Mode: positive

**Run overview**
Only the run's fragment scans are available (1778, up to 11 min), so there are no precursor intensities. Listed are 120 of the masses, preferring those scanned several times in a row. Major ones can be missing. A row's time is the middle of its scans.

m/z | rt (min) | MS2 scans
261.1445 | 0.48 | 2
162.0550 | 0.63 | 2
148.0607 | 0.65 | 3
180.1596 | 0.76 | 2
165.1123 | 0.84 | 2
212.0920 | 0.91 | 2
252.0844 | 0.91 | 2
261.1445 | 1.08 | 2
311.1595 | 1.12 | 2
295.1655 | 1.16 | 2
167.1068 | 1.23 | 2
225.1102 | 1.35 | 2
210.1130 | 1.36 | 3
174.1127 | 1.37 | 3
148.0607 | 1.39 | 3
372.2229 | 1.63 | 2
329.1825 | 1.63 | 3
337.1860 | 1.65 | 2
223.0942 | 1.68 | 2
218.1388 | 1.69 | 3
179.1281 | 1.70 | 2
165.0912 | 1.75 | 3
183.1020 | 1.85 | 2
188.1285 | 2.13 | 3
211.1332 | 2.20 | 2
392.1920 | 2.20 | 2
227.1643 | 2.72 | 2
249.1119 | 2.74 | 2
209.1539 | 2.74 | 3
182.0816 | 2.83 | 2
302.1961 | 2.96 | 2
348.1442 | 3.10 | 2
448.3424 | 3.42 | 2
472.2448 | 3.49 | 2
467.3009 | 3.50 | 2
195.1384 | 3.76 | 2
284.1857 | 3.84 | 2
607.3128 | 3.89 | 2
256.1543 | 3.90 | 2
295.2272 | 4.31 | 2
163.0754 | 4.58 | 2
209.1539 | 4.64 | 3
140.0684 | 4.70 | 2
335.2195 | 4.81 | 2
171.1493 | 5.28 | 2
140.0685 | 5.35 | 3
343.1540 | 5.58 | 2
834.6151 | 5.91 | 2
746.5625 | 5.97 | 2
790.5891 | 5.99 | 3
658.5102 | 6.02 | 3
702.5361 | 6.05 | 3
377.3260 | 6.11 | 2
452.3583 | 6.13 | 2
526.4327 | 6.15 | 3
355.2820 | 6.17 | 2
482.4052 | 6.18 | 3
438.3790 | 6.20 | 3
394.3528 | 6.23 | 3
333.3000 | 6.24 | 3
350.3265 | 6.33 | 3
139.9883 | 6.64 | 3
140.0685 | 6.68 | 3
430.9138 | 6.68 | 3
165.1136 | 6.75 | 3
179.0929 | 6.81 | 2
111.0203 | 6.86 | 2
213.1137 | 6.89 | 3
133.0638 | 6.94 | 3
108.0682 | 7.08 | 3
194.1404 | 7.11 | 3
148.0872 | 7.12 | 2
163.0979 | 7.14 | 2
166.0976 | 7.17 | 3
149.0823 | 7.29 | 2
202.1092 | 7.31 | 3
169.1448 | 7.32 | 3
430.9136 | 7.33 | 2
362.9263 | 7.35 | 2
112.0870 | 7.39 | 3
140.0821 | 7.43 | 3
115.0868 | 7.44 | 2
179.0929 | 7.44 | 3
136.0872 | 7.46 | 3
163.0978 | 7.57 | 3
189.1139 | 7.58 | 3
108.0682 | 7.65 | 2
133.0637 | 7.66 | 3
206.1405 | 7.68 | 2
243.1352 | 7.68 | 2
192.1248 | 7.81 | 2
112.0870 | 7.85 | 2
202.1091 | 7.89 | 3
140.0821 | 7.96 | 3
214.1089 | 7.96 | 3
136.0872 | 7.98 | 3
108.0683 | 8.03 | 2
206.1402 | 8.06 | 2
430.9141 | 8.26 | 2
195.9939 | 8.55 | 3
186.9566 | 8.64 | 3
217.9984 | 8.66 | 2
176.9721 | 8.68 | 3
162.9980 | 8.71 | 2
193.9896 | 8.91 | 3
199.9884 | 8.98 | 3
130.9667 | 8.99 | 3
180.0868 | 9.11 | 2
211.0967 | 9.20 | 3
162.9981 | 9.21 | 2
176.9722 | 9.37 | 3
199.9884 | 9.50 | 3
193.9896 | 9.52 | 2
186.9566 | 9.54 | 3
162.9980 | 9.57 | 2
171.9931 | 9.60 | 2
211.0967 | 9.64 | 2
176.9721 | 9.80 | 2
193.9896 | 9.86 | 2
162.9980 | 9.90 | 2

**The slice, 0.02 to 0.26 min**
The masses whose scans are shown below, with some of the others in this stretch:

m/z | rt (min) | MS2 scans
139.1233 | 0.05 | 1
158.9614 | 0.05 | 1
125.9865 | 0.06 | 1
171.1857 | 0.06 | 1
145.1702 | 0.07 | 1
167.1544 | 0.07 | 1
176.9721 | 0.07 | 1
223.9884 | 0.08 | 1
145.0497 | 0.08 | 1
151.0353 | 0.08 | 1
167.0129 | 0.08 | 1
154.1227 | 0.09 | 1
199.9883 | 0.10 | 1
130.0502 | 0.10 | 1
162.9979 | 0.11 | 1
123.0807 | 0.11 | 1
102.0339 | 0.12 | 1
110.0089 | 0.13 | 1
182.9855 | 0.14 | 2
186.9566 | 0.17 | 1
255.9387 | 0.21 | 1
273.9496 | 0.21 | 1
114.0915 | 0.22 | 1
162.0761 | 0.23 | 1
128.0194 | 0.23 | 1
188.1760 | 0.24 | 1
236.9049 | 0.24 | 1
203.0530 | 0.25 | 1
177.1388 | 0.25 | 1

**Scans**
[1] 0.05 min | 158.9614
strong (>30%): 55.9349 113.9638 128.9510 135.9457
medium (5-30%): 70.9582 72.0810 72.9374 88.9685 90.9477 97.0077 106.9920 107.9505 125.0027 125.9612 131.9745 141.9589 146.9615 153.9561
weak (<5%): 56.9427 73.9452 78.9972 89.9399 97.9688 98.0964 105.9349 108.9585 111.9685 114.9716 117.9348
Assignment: Reads as salt cluster ion.

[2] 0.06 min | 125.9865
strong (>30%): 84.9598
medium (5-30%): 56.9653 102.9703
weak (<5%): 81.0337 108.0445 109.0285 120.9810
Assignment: Likely calcium adduct ion: CaC3H4NO2+.

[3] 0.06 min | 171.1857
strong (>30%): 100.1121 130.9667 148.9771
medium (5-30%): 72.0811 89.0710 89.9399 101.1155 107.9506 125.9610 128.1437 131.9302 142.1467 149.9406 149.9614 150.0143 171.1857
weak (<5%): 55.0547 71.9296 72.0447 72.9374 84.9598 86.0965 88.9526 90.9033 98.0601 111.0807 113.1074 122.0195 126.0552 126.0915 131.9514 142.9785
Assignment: Ion formula C10H23N2+; adduct and structure open. This scan alone may not settle the call. Some main peaks are unassigned, so the spectrum may be mixed.

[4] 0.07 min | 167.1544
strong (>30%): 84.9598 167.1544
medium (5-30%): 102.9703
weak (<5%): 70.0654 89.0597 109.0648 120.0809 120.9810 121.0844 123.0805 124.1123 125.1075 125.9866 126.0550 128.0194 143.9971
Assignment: Tentative composition C10H19N2+. This spectrum alone may not be enough to confirm it. Some main peaks are unassigned, so the spectrum may be mixed.

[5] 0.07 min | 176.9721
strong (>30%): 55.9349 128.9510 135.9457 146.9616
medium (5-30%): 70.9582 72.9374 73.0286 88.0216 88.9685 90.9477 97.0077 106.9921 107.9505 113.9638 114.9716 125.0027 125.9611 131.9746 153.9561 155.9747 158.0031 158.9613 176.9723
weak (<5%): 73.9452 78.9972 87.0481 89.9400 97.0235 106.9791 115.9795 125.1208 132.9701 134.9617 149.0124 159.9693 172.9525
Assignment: Reads as inorganic or metal-containing ion.

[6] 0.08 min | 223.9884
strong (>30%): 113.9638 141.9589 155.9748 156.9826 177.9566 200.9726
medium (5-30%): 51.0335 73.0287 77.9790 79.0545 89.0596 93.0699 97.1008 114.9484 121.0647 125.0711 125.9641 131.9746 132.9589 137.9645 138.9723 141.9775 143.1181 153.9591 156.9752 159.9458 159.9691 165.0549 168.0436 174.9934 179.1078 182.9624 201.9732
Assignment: Reads as inorganic or metal-containing ion.

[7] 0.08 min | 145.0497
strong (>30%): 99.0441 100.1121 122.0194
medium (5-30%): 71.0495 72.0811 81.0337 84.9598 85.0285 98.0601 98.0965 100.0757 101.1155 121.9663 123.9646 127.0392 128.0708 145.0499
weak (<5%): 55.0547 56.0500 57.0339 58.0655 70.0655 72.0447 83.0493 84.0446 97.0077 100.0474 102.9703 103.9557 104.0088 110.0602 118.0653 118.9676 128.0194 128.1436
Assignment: Mass differences fit H2O to 127.0392, CH2O2 to 99.0441, C2H2O3 to 71.0495. Fragment formulas: 127.0392 C6H7O3+, 99.0441 C5H7O2+. Ion formula C6H9O4+; adduct and structure open. Some main peaks are unassigned, so the spectrum may be mixed.

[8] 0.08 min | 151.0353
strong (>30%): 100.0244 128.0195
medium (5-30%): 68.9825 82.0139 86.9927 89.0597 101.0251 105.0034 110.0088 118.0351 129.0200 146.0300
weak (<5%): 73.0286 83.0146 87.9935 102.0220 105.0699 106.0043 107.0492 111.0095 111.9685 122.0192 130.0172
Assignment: Likely magnesium adduct ion: MgC5H7N2O2+.

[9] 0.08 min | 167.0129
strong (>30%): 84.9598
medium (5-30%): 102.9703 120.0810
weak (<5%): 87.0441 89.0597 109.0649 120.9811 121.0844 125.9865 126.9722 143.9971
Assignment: Reads as inorganic or metal-containing ion.

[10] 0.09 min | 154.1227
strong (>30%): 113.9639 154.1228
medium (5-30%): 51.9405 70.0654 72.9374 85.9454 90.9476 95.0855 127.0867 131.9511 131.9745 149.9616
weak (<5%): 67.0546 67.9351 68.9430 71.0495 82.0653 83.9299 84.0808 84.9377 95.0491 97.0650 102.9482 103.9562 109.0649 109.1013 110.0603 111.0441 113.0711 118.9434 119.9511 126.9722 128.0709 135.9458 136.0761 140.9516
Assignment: Reads as inorganic or metal-containing ion.

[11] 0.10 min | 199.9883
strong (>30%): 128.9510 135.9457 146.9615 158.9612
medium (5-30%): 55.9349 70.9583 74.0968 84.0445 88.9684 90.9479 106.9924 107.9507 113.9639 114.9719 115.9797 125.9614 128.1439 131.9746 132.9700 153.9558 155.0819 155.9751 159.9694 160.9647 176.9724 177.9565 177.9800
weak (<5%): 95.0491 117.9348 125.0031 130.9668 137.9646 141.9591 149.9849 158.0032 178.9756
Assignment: Reads as inorganic or metal-containing ion.

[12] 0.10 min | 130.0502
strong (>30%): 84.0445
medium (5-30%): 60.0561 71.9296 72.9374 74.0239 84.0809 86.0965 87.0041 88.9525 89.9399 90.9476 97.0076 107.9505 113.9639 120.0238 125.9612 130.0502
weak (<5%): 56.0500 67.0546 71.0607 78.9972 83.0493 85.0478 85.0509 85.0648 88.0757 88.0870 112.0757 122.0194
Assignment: Mass differences fit CH2O2 to 84.0445. Fragment formulas: 84.0445 C4H6NO+, 74.0239 C2H4NO2+. Ion C5H8NO3+, likely [M+H]+ of C5H7NO3; structure open.

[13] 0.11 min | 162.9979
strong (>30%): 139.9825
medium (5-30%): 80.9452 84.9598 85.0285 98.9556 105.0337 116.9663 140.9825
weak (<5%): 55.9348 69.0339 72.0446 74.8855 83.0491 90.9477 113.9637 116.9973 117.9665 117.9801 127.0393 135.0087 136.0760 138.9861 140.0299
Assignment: Reads as inorganic or metal-containing ion.

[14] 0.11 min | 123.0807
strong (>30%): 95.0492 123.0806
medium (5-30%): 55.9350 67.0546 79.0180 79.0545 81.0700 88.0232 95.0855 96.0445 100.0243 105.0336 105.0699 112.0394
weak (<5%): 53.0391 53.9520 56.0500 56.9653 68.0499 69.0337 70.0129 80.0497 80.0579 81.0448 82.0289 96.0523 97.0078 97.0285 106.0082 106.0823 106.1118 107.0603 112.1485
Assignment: Mass differences fit H2O to 105.0699, CO to 95.0855, C2H4 to 95.0492, C2H2O to 81.0700. Assigned ions: 105.0699 C8H9+, 95.0855 C7H11+, 95.0492 C6H7O+, 81.0700 C6H9+, 79.0545 C6H7+, 79.0180 C5H3O+. Ion C8H11O+, likely [M+H]+ of C8H10O; structure open.
Ranked candidates for C8H10O [M+H]+: 1-Phenylethanol, CC(O)c1ccccc1: 12% | 2-Phenylethanol, OCCc1ccccc1: 5% | 2-Methylbenzyl alcohol, Cc1ccccc1CO: 5% | not listed: 78%

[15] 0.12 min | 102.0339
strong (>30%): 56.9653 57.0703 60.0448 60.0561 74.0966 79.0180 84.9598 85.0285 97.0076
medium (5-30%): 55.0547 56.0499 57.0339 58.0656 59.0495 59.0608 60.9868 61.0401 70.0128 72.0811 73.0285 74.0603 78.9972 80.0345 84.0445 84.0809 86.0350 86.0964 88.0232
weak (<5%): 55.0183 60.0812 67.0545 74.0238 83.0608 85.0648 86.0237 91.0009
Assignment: No annotation.

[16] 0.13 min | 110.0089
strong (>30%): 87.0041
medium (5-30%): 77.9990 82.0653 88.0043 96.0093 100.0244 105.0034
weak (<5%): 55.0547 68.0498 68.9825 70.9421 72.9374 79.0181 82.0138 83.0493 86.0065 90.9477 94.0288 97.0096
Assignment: Likely magnesium adduct ion: MgC3H4NO2+.

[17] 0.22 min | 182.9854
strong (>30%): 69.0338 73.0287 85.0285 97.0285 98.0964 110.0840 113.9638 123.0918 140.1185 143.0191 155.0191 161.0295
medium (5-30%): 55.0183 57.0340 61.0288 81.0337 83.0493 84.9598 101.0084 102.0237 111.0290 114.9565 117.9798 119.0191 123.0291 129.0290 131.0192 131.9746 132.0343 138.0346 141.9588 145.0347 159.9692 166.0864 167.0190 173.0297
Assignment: Reads as inorganic or metal-containing ion. This scan alone may not settle the call.

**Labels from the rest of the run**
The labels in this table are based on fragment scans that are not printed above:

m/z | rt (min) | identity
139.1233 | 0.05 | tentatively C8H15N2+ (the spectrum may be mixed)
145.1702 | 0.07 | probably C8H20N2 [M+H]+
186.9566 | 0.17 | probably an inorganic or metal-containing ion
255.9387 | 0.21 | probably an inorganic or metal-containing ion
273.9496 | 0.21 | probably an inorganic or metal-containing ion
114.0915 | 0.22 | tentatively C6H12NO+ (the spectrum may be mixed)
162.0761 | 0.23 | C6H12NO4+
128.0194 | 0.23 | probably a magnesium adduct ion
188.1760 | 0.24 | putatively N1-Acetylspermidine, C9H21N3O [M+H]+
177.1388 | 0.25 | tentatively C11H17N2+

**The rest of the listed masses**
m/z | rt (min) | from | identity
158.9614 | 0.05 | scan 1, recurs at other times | probably a salt cluster ion (perhaps background, or a peak's tail)
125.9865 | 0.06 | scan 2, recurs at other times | probably a calcium adduct ion (perhaps background, or a peak's tail)
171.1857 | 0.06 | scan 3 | probably C10H23N2+ (the spectrum may be mixed)
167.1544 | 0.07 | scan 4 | tentatively C10H19N2+ (the spectrum may be mixed)
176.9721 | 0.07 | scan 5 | probably an inorganic or metal-containing ion
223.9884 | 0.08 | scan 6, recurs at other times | probably an inorganic or metal-containing ion (perhaps background, or a peak's tail)
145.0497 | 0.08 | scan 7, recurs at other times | probably C6H9O4+ (the spectrum may be mixed) (perhaps background, or a peak's tail)
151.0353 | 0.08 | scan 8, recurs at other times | probably a magnesium adduct ion (perhaps background, or a peak's tail)
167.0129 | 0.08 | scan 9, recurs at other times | probably an inorganic or metal-containing ion (perhaps background, or a peak's tail)
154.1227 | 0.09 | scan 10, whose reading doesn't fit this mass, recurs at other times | unassigned (perhaps background, or a peak's tail)
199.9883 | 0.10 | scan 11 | probably an inorganic or metal-containing ion
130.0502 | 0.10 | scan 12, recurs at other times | probably C5H7NO3 [M+H]+ (perhaps background, or a peak's tail)
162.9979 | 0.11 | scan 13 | probably an inorganic or metal-containing ion
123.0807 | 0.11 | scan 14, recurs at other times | probably C8H10O [M+H]+ (perhaps background, or a peak's tail)
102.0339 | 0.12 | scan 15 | unassigned
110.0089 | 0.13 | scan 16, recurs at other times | probably a magnesium adduct ion (perhaps background, or a peak's tail)
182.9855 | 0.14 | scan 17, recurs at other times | probably an inorganic or metal-containing ion (perhaps background, or a peak's tail)
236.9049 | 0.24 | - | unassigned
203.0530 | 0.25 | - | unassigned